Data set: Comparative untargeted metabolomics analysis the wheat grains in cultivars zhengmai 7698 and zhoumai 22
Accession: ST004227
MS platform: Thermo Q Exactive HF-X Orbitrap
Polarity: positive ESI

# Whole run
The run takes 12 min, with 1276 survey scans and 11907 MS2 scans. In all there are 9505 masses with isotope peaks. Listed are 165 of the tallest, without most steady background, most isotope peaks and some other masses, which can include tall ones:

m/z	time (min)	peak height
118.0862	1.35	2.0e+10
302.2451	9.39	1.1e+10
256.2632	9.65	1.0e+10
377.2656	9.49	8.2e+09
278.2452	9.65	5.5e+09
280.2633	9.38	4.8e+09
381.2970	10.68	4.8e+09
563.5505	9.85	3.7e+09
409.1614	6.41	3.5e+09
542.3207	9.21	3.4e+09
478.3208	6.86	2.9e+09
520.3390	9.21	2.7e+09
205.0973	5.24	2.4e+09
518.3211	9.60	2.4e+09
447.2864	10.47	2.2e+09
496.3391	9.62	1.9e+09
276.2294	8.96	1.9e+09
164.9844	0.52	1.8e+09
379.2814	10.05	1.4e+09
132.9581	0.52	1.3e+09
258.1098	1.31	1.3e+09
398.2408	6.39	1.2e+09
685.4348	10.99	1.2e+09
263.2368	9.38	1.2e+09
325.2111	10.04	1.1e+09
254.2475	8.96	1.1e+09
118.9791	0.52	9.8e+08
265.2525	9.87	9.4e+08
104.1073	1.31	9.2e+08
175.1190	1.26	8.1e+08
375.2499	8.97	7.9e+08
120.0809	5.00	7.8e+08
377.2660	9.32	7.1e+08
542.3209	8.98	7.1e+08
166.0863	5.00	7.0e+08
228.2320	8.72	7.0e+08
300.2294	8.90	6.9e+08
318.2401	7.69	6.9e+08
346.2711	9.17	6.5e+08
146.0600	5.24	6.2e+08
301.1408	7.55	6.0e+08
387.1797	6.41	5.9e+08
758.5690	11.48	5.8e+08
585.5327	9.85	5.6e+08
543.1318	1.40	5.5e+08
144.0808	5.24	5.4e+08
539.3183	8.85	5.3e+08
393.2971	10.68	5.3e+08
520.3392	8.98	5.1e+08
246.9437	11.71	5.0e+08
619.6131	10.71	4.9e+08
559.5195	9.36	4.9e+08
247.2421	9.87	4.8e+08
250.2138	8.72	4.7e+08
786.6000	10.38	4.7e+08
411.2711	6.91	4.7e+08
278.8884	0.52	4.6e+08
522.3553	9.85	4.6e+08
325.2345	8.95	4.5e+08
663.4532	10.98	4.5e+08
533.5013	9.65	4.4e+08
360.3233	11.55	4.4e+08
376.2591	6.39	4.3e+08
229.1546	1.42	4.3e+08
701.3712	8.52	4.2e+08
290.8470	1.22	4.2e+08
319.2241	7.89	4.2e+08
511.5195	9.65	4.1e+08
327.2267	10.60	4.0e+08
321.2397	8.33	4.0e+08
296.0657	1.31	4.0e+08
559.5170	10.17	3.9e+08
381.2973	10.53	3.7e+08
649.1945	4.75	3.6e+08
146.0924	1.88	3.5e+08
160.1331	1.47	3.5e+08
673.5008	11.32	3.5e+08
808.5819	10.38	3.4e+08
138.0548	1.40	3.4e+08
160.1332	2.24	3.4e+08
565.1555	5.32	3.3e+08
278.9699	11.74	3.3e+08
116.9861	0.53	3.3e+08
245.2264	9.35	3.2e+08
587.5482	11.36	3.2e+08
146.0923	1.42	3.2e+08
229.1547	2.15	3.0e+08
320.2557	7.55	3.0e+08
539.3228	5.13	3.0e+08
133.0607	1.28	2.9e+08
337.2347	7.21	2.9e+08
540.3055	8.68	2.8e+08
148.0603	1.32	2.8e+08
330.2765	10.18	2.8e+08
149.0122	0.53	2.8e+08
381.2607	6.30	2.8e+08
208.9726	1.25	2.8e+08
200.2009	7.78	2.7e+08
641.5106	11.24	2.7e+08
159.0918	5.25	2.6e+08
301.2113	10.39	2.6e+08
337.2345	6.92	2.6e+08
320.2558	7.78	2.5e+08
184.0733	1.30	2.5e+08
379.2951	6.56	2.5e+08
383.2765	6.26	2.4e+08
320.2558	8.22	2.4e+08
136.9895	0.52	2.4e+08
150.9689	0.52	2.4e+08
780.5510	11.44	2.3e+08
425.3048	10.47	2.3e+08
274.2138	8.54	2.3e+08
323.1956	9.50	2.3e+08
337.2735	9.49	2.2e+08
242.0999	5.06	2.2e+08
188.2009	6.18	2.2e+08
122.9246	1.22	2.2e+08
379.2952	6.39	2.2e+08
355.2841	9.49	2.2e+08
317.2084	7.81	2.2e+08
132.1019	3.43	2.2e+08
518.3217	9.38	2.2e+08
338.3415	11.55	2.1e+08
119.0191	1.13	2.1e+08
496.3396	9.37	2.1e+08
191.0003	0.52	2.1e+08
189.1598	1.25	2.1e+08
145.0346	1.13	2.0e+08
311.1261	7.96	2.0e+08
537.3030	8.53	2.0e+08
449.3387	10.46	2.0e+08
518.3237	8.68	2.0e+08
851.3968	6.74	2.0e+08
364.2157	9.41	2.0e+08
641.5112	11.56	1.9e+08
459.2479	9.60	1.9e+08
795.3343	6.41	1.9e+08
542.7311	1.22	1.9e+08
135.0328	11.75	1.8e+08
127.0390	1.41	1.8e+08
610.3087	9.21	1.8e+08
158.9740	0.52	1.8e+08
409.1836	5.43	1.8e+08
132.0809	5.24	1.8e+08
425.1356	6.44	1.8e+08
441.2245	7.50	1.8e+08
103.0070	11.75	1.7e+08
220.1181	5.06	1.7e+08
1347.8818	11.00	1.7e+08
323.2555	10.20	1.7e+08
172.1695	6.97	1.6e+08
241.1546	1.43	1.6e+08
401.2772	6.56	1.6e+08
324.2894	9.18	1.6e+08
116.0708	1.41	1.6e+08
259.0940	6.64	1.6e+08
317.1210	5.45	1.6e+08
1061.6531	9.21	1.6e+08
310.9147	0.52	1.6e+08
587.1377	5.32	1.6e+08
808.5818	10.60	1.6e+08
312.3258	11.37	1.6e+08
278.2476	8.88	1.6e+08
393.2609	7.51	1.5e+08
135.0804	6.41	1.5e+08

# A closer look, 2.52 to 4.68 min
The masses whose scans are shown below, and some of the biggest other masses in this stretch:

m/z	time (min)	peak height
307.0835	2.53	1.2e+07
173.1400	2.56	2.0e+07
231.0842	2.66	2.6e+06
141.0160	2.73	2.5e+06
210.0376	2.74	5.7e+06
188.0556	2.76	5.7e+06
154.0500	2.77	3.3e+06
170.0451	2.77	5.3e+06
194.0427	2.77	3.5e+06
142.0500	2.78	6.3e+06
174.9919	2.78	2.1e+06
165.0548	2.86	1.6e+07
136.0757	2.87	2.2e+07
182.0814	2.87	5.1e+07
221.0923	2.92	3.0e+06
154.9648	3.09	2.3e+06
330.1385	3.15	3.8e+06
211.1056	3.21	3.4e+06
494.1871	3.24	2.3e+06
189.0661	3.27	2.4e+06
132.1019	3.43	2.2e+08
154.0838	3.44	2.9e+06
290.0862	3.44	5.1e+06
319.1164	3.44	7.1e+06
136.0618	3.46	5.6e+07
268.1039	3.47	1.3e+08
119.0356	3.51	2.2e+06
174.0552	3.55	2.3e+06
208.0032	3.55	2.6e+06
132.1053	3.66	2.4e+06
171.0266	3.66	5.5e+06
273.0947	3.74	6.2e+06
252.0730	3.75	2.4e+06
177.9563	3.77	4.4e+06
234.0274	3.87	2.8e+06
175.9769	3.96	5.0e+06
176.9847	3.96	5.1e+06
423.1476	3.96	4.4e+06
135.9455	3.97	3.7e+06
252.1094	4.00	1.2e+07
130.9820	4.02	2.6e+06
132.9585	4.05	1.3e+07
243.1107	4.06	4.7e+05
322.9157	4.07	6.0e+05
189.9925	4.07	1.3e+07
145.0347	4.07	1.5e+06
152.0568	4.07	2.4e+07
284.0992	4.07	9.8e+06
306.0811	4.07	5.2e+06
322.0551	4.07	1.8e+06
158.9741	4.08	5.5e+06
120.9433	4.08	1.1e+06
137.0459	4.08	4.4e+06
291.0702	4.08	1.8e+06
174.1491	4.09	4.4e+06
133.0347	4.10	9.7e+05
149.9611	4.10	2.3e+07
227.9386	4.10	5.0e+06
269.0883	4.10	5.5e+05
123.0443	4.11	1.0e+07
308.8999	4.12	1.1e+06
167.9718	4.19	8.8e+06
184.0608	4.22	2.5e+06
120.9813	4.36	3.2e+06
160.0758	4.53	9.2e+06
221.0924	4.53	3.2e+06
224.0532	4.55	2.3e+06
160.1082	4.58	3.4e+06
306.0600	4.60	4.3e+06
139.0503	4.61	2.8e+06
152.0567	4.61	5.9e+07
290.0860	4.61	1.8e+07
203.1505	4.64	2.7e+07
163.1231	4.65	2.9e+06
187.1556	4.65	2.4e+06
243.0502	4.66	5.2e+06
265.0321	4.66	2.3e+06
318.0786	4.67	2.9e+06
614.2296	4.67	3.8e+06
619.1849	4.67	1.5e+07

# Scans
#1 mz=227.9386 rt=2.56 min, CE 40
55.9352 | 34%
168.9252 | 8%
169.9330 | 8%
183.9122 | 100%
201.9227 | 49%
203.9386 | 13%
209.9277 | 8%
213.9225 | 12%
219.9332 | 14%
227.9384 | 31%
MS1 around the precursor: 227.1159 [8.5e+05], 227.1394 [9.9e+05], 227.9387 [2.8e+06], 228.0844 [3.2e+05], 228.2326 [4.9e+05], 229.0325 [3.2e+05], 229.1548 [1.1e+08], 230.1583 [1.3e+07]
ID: Reads as inorganic or metal-containing ion. (p = 0.80)

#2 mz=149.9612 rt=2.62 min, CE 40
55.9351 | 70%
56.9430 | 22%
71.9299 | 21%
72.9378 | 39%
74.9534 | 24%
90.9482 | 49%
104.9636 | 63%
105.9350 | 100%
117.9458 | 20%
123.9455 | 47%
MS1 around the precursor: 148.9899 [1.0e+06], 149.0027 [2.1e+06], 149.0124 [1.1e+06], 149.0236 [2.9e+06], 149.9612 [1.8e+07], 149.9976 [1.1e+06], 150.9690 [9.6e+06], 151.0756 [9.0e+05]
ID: Reads as inorganic or metal-containing ion. (p = 0.80)

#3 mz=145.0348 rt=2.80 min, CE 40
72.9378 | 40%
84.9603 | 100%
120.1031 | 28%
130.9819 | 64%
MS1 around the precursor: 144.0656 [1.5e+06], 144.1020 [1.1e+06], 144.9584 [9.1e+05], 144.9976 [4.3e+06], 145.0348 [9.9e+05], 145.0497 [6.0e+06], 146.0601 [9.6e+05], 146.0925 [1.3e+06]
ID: Reads as inorganic or metal-containing ion. A better scan would help confirm this. (p = 0.78) The spectrum may be mixed.

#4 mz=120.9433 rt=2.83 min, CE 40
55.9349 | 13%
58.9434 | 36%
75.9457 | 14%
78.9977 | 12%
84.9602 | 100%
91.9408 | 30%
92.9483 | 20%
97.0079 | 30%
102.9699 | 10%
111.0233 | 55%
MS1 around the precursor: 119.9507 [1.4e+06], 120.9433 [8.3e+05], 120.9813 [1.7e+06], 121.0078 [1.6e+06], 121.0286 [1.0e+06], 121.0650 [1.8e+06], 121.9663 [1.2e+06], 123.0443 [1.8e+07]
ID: Reads as inorganic or metal-containing ion. (p = 0.80) The spectrum may be mixed.

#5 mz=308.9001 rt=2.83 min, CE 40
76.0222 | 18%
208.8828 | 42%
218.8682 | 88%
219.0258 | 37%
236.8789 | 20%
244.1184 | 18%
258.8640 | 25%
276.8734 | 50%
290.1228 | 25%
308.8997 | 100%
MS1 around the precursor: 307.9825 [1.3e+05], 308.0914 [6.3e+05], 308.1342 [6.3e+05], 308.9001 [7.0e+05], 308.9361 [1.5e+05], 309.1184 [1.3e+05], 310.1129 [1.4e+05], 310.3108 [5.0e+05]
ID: Reads as inorganic or metal-containing ion. (p = 0.80)

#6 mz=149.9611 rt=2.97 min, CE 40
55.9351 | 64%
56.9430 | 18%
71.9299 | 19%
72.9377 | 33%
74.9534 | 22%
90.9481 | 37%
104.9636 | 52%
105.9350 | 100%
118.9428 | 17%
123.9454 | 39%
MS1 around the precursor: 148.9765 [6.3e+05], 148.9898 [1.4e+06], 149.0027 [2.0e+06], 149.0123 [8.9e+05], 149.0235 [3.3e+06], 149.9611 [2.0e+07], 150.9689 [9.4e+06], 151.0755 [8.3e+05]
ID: Reads as inorganic or metal-containing ion. (p = 0.80)

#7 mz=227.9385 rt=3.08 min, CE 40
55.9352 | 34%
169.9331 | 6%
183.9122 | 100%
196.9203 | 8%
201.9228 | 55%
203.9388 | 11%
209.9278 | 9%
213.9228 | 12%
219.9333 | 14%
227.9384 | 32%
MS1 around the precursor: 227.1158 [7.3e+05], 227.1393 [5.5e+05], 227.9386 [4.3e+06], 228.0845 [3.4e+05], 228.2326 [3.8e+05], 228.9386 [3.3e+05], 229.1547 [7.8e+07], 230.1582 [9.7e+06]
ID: Reads as inorganic or metal-containing ion. (p = 0.80)

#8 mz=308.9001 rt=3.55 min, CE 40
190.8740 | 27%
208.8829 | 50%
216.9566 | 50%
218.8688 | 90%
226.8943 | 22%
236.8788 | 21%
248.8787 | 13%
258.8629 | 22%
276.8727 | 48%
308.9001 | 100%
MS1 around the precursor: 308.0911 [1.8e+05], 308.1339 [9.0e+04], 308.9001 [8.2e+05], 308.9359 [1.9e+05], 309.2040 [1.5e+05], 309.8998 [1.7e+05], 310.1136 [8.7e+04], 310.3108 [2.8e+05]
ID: Reads as inorganic or metal-containing ion. (p = 0.80)

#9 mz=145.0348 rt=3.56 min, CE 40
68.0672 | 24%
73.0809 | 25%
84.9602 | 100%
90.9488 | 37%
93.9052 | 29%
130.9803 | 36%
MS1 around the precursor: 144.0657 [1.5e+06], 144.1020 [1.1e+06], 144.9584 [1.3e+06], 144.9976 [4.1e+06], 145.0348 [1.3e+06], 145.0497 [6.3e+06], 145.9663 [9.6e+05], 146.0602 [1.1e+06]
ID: Reads as inorganic or metal-containing ion. A better scan would help confirm this. (p = 0.78) The spectrum may be mixed.

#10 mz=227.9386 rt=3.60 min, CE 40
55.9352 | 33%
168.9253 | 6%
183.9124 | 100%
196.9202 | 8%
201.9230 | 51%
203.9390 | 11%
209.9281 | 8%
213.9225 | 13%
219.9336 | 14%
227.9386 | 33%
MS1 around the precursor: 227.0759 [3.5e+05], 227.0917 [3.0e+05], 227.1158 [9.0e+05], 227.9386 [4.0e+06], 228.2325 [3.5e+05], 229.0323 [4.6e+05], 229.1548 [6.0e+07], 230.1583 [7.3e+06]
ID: Reads as inorganic or metal-containing ion. (p = 0.80)

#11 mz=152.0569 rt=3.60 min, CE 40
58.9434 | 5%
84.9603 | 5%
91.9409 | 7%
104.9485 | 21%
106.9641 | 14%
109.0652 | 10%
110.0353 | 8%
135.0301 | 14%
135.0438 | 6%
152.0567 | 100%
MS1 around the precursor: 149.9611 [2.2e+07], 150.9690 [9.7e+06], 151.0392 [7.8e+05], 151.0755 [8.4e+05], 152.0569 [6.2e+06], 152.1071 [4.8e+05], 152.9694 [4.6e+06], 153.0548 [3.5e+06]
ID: Composition C5H6N5O+; not identified further.

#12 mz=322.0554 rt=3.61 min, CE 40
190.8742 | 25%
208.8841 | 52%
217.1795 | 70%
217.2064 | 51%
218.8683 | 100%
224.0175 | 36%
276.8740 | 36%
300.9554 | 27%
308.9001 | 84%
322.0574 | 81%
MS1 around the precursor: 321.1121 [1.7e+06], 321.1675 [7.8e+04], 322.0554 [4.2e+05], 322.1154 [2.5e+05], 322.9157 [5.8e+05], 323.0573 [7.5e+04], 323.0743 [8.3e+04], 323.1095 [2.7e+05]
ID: Reads as inorganic or metal-containing ion. (p = 0.80)

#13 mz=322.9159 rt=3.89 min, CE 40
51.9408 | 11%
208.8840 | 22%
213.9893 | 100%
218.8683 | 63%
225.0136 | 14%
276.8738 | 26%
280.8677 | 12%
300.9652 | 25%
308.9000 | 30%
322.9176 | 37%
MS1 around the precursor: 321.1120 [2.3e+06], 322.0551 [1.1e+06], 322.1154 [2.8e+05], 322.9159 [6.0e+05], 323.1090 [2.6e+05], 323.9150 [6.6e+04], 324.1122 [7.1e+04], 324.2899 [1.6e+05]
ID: Reads as inorganic or metal-containing ion. (p = 0.80)

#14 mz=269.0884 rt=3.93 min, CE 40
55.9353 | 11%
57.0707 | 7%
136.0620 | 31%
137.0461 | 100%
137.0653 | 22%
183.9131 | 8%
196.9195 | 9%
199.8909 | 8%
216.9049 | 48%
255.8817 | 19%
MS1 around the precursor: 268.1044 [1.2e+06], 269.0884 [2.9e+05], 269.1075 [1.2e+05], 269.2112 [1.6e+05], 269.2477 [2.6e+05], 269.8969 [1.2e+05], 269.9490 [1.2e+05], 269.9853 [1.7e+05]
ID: Ion formula probably C10H13N4O5+. The spectrum may be mixed.

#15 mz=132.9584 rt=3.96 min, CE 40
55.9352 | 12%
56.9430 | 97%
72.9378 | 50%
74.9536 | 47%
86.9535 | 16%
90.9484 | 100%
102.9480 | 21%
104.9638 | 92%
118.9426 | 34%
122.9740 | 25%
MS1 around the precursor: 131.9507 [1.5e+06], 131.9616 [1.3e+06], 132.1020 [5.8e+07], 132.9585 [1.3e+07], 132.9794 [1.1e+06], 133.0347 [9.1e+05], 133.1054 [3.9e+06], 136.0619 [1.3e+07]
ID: Reads as inorganic or metal-containing ion. (p = 0.80)

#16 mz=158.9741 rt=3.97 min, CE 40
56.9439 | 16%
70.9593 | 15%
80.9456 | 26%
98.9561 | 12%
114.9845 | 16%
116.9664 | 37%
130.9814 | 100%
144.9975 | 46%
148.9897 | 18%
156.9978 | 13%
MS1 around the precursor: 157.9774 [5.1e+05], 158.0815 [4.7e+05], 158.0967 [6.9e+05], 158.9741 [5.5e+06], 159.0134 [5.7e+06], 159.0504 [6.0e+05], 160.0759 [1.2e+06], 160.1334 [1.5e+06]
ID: Reads as inorganic or metal-containing ion. (p = 0.80) The spectrum may be mixed.

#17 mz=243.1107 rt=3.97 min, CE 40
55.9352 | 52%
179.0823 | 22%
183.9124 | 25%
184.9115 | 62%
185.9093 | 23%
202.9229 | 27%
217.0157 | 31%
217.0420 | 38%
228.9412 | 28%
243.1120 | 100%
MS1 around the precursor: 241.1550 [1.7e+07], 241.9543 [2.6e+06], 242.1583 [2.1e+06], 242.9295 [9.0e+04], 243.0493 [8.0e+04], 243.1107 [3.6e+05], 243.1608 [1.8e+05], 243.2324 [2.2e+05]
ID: Composition C12H16N2NaO2+; not identified further. This ion alone may not settle the call. The spectrum may be mixed.

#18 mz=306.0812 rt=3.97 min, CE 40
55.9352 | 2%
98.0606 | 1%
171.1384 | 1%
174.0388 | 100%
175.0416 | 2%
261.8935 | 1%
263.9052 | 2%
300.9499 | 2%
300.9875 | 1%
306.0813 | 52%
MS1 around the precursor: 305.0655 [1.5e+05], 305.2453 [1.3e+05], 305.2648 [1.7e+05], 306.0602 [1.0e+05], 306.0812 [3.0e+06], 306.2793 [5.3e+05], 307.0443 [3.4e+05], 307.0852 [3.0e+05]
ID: Likely Guanosine, Nc1nc2c(ncn2C2OC(CO)C(O)C2O)c(=O)[nH]1 or a close isomer (C10H13N5O5, [M+Na]+). (p = 0.76).
Candidates for C10H13N5O5 [M+Na]+, with the chance of each:
- 0.38 Guanosine, Nc1nc2c(ncn2C2OC(CO)C(O)C2O)c(=O)[nH]1
- 0.62 none of these
Peak formulas, by exact mass:
- 174.0388 = C5H5N5NaO+
- 306.0813 = precursor

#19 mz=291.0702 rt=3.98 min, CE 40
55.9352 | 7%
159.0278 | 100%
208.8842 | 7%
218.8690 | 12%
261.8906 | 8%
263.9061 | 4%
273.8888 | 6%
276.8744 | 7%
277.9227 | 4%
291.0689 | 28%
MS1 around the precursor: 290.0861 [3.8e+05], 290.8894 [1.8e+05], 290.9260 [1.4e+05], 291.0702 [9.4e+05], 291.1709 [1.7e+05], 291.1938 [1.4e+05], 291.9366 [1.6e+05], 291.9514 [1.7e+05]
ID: Likely Inosine, O=c1nc[nH]c2c1ncn2C1OC(CO)C(O)C1O (C10H12N4O5, [M+Na]+). (p = 0.79).
Candidates for C10H12N4O5 [M+Na]+, with the chance of each:
- 0.79 Inosine, O=c1nc[nH]c2c1ncn2C1OC(CO)C(O)C1O
- 0.21 none of these
Peak formulas, by exact mass:
- 159.0278 = C5H4N4NaO+
- 291.0689 = precursor

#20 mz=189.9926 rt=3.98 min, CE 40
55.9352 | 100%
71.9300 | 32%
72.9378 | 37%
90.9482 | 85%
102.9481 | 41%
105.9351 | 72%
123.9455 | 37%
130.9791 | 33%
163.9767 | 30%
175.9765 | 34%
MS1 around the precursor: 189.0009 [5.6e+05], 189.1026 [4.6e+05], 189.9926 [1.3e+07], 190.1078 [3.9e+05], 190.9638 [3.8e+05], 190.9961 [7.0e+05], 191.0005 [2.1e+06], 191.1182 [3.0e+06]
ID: Reads as inorganic or metal-containing ion. (p = 0.80)

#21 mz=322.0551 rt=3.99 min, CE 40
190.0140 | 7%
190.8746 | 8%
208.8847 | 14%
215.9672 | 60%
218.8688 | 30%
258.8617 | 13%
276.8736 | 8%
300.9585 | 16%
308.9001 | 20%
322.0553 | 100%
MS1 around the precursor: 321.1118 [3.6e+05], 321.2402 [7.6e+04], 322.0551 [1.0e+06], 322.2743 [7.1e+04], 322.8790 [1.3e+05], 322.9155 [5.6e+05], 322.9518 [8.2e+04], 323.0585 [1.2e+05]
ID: Comes out with scan 18, and the two masses fit one molecule, C10H13N5O5, as [M+Na]+ there and [M+K]+ here. The ion is then C10H13KN5O5+.

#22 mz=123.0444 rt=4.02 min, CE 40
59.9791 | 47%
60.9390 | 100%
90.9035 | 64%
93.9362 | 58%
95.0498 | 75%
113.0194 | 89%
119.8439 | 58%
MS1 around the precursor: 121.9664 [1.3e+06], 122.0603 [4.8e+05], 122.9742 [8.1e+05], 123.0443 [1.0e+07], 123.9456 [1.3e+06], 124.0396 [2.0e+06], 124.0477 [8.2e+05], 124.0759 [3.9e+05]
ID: Composition C7H7O2+; not identified further. May be an in-source fragment. Much of the strong signal is not assigned to this ion.

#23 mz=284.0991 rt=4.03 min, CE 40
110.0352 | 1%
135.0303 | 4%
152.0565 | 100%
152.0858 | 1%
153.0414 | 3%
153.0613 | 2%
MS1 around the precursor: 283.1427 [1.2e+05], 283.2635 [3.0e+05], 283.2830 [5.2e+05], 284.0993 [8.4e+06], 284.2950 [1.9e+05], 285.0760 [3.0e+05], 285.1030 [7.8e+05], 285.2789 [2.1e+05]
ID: Elutes with scan 18, and together they fit one molecule, C10H13N5O5, as [M+Na]+ there and [M+H]+ here. That would make the ion C10H14N5O5+.
Candidates for C10H13N5O5 [M+H]+, with the chance of each:
- 0.38 Guanosine, Nc1nc2c(ncn2C2OC(CO)C(O)C2O)c(=O)[nH]1
- 0.62 none of these
Peak formulas, by exact mass:
- 135.0303 = C5H3N4O+
- 152.0565 = C5H6N5O+

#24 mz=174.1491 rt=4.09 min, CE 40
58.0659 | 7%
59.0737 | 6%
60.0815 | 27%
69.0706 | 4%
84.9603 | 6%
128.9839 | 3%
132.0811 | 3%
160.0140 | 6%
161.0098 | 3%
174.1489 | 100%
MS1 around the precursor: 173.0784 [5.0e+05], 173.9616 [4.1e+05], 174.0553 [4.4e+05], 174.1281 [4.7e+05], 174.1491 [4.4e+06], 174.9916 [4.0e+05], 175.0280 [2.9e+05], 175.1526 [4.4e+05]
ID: C9H20NO2+; most likely C9H19NO2 as [M+H]+. No structure assigned. (p = 0.70).
Peak formulas, by exact mass:
- 58.0659 = C3H8N+
- 60.0815 = C3H10N+
- 69.0706 = C5H9+
- 174.1489 = precursor

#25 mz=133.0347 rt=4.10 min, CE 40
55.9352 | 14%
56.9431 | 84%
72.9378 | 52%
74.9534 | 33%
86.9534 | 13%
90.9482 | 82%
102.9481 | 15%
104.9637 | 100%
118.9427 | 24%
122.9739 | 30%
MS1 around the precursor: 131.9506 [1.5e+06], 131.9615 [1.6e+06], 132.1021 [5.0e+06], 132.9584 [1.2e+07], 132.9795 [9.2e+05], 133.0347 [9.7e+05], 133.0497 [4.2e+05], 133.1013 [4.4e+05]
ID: Reads as inorganic or metal-containing ion. (p = 0.80) The spectrum may be mixed.

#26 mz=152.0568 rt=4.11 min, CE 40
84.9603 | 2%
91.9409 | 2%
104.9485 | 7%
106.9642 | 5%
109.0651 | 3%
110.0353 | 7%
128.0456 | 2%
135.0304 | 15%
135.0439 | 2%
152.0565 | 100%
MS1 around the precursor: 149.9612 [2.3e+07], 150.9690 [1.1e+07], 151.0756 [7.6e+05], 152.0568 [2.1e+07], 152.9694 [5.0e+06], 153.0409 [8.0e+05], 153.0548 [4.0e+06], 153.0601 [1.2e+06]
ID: Composition C5H6N5O+; not identified further. (p = 1.00).
Peak formulas, by exact mass:
- 110.0353 = C4H4N3O+ (CH2N2 lost)
- 135.0304 = C5H3N4O+ (NH3 lost)
- 152.0565 = precursor

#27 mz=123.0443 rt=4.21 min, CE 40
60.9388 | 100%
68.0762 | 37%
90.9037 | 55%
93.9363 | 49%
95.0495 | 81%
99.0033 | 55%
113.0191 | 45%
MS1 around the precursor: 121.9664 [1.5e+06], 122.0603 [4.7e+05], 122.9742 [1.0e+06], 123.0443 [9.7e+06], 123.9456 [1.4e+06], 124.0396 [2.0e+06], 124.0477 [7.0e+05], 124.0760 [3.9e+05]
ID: Composition C7H7O2+; not identified further. May be an in-source fragment. Much of the strong signal is not assigned to this ion.

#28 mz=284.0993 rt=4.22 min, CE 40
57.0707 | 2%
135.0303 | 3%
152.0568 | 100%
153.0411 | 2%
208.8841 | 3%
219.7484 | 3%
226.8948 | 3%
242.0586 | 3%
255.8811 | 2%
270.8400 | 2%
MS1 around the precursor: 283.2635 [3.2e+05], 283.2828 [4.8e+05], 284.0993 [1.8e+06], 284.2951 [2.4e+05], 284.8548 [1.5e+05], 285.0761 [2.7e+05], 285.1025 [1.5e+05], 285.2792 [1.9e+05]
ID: This mass peaks at the same time as that of scan 18, and together they fit one molecule, C10H13N5O5, as [M+Na]+ there and [M+H]+ here. That would make the ion C10H14N5O5+.
Candidates for C10H13N5O5 [M+H]+, with the chance of each:
- 0.37 Guanosine, Nc1nc2c(ncn2C2OC(CO)C(O)C2O)c(=O)[nH]1
- 0.63 none of these
Peak formulas, by exact mass:
- 152.0568 = C5H6N5O+

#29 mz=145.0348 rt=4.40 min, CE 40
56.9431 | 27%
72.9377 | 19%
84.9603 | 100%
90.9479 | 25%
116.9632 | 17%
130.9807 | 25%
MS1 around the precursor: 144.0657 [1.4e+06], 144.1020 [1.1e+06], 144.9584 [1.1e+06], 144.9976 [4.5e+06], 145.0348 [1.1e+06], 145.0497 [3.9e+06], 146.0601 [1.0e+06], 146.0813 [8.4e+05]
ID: Reads as inorganic or metal-containing ion. (p = 0.80) The spectrum may be mixed.

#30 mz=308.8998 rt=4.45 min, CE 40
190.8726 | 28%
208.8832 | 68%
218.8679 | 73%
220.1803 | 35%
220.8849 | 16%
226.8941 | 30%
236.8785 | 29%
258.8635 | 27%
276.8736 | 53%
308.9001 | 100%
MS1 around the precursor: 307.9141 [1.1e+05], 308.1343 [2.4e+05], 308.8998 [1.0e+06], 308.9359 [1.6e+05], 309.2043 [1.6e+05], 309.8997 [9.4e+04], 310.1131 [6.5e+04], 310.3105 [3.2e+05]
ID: Reads as inorganic or metal-containing ion. (p = 0.80)

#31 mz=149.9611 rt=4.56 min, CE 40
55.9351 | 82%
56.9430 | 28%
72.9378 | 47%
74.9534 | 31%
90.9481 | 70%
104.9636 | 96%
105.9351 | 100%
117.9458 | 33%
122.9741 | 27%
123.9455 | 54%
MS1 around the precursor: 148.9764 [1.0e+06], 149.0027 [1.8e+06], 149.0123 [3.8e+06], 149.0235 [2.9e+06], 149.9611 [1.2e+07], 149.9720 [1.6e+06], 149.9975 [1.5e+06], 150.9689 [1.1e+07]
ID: Reads as inorganic or metal-containing ion. (p = 0.80)

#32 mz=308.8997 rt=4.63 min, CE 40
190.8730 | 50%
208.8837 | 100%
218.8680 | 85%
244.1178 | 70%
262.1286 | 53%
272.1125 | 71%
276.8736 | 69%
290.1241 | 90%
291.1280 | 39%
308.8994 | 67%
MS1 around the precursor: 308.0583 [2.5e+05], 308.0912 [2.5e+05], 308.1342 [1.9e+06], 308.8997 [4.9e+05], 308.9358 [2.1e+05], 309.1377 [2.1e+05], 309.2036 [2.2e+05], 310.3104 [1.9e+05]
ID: Mass differences fit CH4O to 276.8736. No formula scored well. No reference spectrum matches. The spectrum may be mixed.

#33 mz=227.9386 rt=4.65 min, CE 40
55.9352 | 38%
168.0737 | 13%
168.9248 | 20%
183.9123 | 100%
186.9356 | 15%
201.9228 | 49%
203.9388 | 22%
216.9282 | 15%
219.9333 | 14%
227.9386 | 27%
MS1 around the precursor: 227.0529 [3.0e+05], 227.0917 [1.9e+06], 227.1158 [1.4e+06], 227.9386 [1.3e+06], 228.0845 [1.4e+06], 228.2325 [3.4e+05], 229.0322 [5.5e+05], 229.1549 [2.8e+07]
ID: Reads as inorganic or metal-containing ion. (p = 0.80) The spectrum may be mixed.

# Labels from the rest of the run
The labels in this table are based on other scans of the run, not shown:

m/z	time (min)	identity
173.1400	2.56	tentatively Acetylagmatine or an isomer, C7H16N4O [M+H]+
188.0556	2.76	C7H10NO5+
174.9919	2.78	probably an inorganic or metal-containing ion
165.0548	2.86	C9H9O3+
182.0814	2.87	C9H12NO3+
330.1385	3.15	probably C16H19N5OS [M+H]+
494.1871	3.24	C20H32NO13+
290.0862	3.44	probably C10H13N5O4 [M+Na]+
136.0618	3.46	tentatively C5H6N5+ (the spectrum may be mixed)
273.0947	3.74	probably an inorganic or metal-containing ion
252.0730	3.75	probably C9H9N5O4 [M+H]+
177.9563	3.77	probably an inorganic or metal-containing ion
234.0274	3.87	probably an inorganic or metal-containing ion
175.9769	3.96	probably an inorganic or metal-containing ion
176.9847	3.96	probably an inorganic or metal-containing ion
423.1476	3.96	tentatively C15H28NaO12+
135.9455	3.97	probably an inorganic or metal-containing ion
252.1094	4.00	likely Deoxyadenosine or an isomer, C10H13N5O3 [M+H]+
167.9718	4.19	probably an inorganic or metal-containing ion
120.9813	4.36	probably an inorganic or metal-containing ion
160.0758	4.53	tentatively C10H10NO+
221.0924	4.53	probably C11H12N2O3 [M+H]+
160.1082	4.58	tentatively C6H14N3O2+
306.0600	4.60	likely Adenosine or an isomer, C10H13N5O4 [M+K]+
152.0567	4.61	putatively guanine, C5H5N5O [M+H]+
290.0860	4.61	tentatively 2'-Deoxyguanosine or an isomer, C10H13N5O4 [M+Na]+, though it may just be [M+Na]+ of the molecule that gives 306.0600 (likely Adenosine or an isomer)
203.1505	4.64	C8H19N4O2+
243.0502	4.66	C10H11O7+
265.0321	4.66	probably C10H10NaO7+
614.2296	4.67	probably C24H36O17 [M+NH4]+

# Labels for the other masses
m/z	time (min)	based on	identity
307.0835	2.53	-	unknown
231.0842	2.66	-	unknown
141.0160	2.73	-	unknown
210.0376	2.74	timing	probably [M+Na]+ of the molecule that gives 188.0556 (C7H9NO5)
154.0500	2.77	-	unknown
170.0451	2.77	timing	probably [M+H-H2O]+ of the molecule that gives 188.0556 (C7H9NO5)
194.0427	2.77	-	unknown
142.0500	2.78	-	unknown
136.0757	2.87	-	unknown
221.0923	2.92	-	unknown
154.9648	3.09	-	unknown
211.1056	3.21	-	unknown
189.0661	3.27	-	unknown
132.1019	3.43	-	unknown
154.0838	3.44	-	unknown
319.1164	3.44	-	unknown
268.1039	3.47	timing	probably [M+H]+ of the molecule that gives 290.0862 (C10H13N5O4)
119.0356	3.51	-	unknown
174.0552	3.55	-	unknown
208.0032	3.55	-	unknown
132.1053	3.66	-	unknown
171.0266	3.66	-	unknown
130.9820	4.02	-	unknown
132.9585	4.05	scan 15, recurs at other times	probably an inorganic or metal-containing ion (perhaps background, or a peak's tail)
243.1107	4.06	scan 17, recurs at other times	probably C12H16N2NaO2+ (the spectrum may be mixed) (perhaps background, or a peak's tail)
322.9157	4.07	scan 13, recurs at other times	probably an inorganic or metal-containing ion (perhaps background, or a peak's tail)
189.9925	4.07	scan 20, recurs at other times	probably an inorganic or metal-containing ion (perhaps background, or a peak's tail)
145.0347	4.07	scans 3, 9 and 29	probably an inorganic or metal-containing ion
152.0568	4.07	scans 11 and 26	probably C5H6N5O+
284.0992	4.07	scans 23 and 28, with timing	probably [M+H]+ of the molecule that gives 306.0811 (likely Guanosine or an isomer)
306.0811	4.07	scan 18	likely Guanosine or an isomer, C10H13N5O5 [M+Na]+
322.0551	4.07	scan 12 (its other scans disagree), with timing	probably [M+K]+ of the molecule that gives 306.0811 (likely Guanosine or an isomer)
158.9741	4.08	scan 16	probably an inorganic or metal-containing ion
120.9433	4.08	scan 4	probably an inorganic or metal-containing ion
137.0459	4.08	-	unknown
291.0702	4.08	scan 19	likely Inosine, C10H12N4O5 [M+Na]+
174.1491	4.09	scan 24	probably C9H19NO2 [M+H]+
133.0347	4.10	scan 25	probably an inorganic or metal-containing ion
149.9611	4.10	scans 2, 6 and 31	probably an inorganic or metal-containing ion
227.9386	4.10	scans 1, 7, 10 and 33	probably an inorganic or metal-containing ion
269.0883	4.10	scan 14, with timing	probably [M+H]+ of the molecule that gives 291.0702 (likely Inosine)
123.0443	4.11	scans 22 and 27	probably C7H7O2+ (the spectrum may be mixed)
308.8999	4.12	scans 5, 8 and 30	probably an inorganic or metal-containing ion
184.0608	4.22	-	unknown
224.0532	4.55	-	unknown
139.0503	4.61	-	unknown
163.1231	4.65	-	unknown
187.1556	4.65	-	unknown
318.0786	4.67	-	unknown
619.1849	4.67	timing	probably [M+Na]+ of the molecule that gives 614.2296 (C24H36O17)

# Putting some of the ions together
- At 2.76 min, 3 masses probably come from one molecule, C7H9NO5: 188.0556 [M+H]+, 210.0376 [M+Na]+ and 170.0451 [M+H-H2O]+.
- At 3.44 min, 2 masses probably come from one molecule, C10H13N5O4: 290.0862 [M+Na]+ and 268.1039 [M+H]+.
- At 4.07 min, 3 masses probably come from one molecule, likely Guanosine or an isomer (C10H13N5O5): 306.0811 [M+Na]+, 284.0992 [M+H]+ and 322.0551 [M+K]+.
- At 4.08 min, 2 masses probably come from one molecule, likely Inosine (C10H12N4O5): 291.0702 [M+Na]+ and 269.0883 [M+H]+.
- At 4.67 min, 2 masses probably come from one molecule, C24H36O17: 614.2296 [M+NH4]+ and 619.1849 [M+Na]+.